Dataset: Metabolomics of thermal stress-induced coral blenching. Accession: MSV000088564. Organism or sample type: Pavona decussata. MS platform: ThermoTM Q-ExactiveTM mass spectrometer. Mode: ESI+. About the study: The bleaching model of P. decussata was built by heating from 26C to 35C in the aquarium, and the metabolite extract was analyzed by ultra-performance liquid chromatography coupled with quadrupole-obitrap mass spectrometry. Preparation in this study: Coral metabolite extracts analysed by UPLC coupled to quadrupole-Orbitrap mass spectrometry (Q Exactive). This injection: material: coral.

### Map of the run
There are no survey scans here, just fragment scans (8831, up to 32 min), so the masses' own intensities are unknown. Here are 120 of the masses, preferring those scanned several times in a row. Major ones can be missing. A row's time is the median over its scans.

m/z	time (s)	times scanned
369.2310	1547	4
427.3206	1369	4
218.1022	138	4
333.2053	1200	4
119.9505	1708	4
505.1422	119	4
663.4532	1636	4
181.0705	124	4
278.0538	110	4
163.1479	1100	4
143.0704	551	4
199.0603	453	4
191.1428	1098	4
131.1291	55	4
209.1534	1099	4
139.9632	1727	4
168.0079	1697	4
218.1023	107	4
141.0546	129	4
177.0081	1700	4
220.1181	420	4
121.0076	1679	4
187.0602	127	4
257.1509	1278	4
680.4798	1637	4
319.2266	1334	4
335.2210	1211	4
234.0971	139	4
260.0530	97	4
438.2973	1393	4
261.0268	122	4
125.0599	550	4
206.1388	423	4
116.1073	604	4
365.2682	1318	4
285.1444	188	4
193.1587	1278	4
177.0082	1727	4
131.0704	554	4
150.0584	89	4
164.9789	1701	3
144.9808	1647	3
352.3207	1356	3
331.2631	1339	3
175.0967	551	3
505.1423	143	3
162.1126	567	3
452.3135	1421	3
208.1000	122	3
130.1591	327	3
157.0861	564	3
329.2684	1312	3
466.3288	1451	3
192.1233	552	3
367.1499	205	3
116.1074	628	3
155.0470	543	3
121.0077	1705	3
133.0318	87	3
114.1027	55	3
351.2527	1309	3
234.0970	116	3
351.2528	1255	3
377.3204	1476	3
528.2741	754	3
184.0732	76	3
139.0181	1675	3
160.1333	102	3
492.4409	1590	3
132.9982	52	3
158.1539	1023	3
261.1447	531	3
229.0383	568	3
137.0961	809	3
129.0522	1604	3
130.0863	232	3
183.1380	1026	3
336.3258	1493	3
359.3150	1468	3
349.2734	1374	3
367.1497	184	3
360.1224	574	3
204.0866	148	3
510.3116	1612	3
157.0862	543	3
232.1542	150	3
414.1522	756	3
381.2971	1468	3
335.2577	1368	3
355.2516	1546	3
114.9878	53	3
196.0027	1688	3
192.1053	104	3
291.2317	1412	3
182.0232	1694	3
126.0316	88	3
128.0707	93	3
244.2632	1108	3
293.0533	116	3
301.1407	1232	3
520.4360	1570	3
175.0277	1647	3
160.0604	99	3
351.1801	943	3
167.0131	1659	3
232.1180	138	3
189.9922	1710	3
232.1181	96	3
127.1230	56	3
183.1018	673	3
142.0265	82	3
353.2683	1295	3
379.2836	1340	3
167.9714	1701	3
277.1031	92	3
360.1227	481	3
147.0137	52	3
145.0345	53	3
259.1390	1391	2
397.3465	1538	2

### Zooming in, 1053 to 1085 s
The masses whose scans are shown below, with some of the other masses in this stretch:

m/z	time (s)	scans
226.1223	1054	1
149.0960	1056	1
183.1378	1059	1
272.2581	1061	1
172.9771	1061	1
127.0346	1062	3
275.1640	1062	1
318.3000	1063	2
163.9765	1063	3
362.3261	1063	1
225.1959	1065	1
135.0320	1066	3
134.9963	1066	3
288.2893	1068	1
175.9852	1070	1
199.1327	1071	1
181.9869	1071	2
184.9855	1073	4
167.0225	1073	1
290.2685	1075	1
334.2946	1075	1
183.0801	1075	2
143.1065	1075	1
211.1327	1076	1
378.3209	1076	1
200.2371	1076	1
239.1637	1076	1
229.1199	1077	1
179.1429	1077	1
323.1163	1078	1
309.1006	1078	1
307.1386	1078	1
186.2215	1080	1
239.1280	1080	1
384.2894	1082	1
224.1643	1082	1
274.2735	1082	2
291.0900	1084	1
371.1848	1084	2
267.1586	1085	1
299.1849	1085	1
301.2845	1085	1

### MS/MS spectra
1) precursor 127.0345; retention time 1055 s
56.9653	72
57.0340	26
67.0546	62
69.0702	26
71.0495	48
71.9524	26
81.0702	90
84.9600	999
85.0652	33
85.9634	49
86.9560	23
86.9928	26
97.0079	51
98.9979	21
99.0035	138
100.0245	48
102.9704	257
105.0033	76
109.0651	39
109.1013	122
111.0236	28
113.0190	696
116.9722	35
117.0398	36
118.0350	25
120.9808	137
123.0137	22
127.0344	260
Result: Losses from the precursor: C2H4 to 99.0035. By mass alone: 67.0546 C5H7+.

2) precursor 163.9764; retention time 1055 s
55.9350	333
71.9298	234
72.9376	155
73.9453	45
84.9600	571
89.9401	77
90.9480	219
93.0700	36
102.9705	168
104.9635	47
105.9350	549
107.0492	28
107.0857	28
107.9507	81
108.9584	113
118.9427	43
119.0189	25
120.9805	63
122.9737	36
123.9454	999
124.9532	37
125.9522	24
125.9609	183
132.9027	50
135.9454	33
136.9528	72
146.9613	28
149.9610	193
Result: Reads as inorganic or metal-containing ion. Confidence 0.80.

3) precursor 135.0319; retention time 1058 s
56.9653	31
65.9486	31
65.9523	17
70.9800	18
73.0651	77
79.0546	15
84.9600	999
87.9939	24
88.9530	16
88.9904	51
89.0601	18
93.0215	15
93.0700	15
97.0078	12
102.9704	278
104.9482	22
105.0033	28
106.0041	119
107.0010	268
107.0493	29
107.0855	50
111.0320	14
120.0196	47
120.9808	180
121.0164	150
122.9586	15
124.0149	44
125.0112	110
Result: Reads as magnesium adduct ion (MgC3H11O2S+). Confidence 0.85.

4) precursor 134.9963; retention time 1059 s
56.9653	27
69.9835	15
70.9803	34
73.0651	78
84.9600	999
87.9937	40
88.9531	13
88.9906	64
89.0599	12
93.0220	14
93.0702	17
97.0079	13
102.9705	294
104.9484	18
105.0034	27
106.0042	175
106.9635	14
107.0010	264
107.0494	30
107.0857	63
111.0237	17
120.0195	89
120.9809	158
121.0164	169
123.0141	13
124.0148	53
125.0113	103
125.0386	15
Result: Reads as metal adduct ion. Confidence 0.83.

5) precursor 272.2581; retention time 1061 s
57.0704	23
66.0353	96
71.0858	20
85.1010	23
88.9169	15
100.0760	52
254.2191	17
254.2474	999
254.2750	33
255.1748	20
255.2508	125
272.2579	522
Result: Ion C16H34NO2+, likely [M+H]+ of C16H33NO2; structure open. Confidence 0.79.
Ranked candidates for C16H33NO2 [M+H]+:
CCCCCCCCCCCCN1CCOC(O)C1 (in silico), p=0.11
other, p=0.89
Peak assignments:
100.0760 C5H10NO+
254.2474 C16H32NO+ loss of H2O
272.2579 C16H34NO2+ (precursor)

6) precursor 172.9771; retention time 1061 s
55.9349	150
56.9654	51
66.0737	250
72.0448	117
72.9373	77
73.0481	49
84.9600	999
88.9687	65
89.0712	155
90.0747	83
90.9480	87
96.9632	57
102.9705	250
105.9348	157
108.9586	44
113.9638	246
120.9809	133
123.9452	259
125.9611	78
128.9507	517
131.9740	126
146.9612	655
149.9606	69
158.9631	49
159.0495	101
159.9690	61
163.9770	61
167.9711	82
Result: Reads as inorganic or metal-containing ion. Confidence 0.80.

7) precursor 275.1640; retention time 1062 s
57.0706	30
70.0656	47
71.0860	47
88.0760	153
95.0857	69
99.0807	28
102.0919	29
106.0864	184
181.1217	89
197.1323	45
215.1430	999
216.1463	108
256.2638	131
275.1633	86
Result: Ion C17H23O3+, likely [M+H]+ of C17H22O3; structure open. Confidence 0.90.
Peak assignments:
71.0860 C5H11+
95.0857 C7H11+
181.1217 C11H17O2+ loss of C6H6O
197.1323 C15H17+ loss of C2H6O3
215.1430 C15H19O+ loss of C2H4O2
275.1633 C17H23O3+ (precursor)

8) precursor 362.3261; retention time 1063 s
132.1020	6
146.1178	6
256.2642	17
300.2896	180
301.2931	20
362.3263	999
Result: Ion C20H44NO4+, likely [M+H]+ of C20H43NO4; structure open. Confidence 0.85. Likely class: Organonitrogen compounds.
Ranked candidates for C20H43NO4 [M+H]+:
CCCCCCCCCCCCN(CCOCCO)CCOCCO, p=0.36
other, p=0.64
Peak assignments:
256.2642 C16H34NO+
300.2896 C18H38NO2+ loss of C2H6O2
362.3263 C20H44NO4+ (precursor)

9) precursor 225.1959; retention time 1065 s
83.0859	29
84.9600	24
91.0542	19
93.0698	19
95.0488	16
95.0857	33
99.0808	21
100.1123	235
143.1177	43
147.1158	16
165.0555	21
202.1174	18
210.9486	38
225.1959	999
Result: Dicyclohexylurea, O=C(NC1CCCCC1)NC1CCCCC1; C13H24N2O, [M+H]+. No standard was run. Confidence 0.92. Likely class: Organic carbonic acids and derivatives.
Ranked candidates for C13H24N2O [M+H]+:
Dicyclohexylurea, O=C(NC1CCCCC1)NC1CCCCC1, p=0.92
other, p=0.08
Peak assignments:
83.0859 C6H11+ (piece *C1CCCCC1)
91.0542 C7H7+
93.0698 C7H9+
95.0488 C6H7O+
95.0857 C7H11+
99.0808 C6H11O+
100.1123 C6H14N+ (piece *NC1CCCCC1)
143.1177 C7H15N2O+ (piece *NC(=O)NC1CCCCC1)
225.1959 C13H25N2O+ (precursor)

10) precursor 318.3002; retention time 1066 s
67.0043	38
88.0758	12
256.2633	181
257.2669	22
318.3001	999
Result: Ion formula C18H40NO3+; adduct and structure open. Confidence 0.99.
Ranked candidates:
N,N-bis(3-hydroxypropyl)dodecan-1-amine oxide, CCCCCCCCCCCC[N+]([O-])(CCCO)CCCO as [M+H]+, p=0.12
dodecyl-tris(2-hydroxyethyl)azanium, CCCCCCCCCCCC[N+](CCO)(CCO)CCO as [M]+, p=0.03
other, p=0.85
Peak assignments:
88.0758 C4H10NO+
256.2633 C16H34NO+ loss of C2H6O2
318.3001 C18H40NO3+ (precursor)

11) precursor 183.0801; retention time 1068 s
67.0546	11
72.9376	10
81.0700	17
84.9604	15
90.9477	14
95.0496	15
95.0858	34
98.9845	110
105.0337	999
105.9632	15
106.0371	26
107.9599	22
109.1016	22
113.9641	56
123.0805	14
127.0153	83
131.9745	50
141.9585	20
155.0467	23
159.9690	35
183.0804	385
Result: Benzophenone, O=C(c1ccccc1)c1ccccc1; C13H10O, [M+H]+. No standard was run. Confidence 0.92. Likely class: Benzene and substituted derivatives.
Ranked candidates for C13H10O [M+H]+:
Benzophenone, O=C(c1ccccc1)c1ccccc1, p=0.92
other, p=0.08
Peak assignments:
105.0337 C7H5O+ benzoyl
183.0804 C13H11O+ (precursor)

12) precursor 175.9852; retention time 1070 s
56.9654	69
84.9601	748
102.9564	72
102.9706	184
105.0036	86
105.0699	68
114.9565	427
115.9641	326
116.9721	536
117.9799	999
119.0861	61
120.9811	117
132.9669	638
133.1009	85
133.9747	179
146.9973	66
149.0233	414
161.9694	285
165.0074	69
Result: Reads as inorganic or metal-containing ion. Confidence 0.80.

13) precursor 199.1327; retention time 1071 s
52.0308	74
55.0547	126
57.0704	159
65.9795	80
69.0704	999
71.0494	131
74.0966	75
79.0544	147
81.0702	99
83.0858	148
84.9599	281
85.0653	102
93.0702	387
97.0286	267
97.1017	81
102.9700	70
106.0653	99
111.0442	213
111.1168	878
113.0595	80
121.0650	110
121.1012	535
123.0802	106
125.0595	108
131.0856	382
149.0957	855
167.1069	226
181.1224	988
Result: Ion formula C11H19O3+; adduct and structure open. Confidence 1.00.
Peak assignments:
55.0547 C4H7+
57.0704 C4H9+
69.0704 C5H9+
71.0494 C4H7O+
79.0544 C6H7+
81.0702 C6H9+
83.0858 C6H11+
85.0653 C5H9O+
93.0702 C7H9+
97.0286 C5H5O2+
97.1017 C7H13+
111.0442 C6H7O2+ loss of C5H12O
111.1168 C8H15+ loss of C3H4O3
113.0595 C6H9O2+ loss of C5H10O
121.0650 C8H9O+
121.1012 C9H13+ loss of C2H6O3
123.0802 C8H11O+ loss of C3H8O2
125.0595 C7H9O2+ loss of C4H10O
131.0856 C10H11+
149.0957 C10H13O+
167.1069 C10H15O2+ loss of CH4O
181.1224 C11H17O2+ loss of H2O

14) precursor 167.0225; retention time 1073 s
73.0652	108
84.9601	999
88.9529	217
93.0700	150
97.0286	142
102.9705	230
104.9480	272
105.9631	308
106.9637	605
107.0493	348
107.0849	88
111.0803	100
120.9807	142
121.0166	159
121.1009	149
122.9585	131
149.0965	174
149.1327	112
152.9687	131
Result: Reads as inorganic or metal-containing ion. Confidence 0.80.

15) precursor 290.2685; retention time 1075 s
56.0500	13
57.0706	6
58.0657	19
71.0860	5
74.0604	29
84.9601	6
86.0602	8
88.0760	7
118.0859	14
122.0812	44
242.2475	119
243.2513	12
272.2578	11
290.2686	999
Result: Ion C16H36NO3+, likely [M+H]+ of C16H35NO3; structure open. Confidence 0.90. Likely class: Organonitrogen compounds.
Ranked candidates for C16H35NO3 [M+H]+:
N,N-bis(2-hydroxyethyl)dodecan-1-amine oxide, CCCCCCCCCCCC[N+]([O-])(CCO)CCO, p=0.49
other, p=0.51
Peak assignments:
56.0500 C3H6N+
57.0706 C4H9+
58.0657 C3H8N+
71.0860 C5H11+
74.0604 C3H8NO+
86.0602 C4H8NO+
88.0760 C4H10NO+
118.0859 C5H12NO2+
122.0812 C4H12NO3+
242.2475 C15H32NO+ loss of CH4O2
272.2578 C16H34NO2+ loss of H2O
290.2686 C16H36NO3+ (precursor)

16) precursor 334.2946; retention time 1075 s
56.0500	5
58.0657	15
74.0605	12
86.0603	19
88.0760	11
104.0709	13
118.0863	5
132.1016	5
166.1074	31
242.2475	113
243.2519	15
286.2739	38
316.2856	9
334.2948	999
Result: Ion formula C18H40NO4+; adduct and structure open. Confidence 0.99. Likely class: Organonitrogen compounds.
Peak assignments:
56.0500 C3H6N+
58.0657 C3H8N+
74.0605 C3H8NO+
86.0603 C4H8NO+
88.0760 C4H10NO+
104.0709 C4H10NO2+
118.0863 C5H12NO2+
132.1016 C6H14NO2+
166.1074 C6H16NO4+
242.2475 C15H32NO+ loss of C3H8O3
286.2739 C17H36NO2+ loss of CH4O2
316.2856 C18H38NO3+ loss of H2O
334.2948 C18H40NO4+ (precursor)

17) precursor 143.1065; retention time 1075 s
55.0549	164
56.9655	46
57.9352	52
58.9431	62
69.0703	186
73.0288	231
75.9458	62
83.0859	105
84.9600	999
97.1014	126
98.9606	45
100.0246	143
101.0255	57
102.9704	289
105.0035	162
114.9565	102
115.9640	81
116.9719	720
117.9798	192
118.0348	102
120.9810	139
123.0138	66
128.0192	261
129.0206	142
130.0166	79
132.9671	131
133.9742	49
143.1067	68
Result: Ion C8H15O2+, likely [M+H]+ of C8H14O2; structure open. Some main peaks are unassigned, so the spectrum may be mixed.

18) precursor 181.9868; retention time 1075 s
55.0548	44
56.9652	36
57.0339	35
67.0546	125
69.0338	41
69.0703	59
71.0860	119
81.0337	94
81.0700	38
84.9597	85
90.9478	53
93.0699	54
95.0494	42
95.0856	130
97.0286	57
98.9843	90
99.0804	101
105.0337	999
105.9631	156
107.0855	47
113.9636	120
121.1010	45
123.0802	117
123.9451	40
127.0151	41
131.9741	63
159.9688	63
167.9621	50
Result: Reads as iron adduct ion (FeC3H10O5+). This scan alone may not settle the call. Confidence 0.88.

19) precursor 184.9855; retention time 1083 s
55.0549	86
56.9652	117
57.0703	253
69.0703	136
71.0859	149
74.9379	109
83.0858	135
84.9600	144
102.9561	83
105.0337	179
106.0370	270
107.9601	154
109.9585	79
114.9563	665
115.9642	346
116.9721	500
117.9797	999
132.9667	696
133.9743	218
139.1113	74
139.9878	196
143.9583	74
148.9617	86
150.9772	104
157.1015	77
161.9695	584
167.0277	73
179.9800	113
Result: Reads as inorganic or metal-containing ion. Confidence 0.80.

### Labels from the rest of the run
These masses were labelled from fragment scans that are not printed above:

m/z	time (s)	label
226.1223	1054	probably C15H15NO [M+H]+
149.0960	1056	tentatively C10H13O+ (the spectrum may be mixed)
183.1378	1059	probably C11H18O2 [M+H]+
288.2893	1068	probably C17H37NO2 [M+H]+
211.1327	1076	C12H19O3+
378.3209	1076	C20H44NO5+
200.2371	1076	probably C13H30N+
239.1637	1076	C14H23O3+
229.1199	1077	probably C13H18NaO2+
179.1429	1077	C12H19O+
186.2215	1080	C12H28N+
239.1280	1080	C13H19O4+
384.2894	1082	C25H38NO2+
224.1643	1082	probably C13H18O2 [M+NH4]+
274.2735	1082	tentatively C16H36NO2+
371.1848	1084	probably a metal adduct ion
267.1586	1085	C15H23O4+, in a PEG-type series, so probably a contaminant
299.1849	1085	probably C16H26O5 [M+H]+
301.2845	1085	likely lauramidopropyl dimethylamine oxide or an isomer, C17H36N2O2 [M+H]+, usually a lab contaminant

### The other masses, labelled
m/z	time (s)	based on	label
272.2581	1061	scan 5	probably C16H33NO2 [M+H]+
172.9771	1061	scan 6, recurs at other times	probably an inorganic or metal-containing ion (perhaps background, or a peak's tail)
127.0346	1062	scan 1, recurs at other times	unknown (perhaps background, or a peak's tail)
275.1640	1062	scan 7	probably C17H22O3 [M+H]+
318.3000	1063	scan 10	C18H40NO3+
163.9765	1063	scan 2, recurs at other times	probably an inorganic or metal-containing ion (perhaps background, or a peak's tail)
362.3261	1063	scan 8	probably C20H43NO4 [M+H]+
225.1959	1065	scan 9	Dicyclohexylurea, C13H24N2O [M+H]+, usually a lab contaminant
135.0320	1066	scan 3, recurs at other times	probably a magnesium adduct ion (perhaps background, or a peak's tail)
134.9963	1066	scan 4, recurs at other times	probably a metal adduct ion (perhaps background, or a peak's tail)
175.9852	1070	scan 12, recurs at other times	probably an inorganic or metal-containing ion (perhaps background, or a peak's tail)
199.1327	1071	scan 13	C11H19O3+
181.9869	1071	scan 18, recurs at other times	probably an iron adduct ion (perhaps background, or a peak's tail)
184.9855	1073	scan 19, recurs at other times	probably an inorganic or metal-containing ion (perhaps background, or a peak's tail)
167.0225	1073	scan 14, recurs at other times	probably an inorganic or metal-containing ion (perhaps background, or a peak's tail)
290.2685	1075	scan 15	probably C16H35NO3 [M+H]+
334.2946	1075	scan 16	C18H40NO4+
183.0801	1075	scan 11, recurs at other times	Benzophenone, C13H10O [M+H]+, usually a lab contaminant (perhaps background, or a peak's tail)
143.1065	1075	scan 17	probably C8H14O2 [M+H]+ (the spectrum may be mixed)
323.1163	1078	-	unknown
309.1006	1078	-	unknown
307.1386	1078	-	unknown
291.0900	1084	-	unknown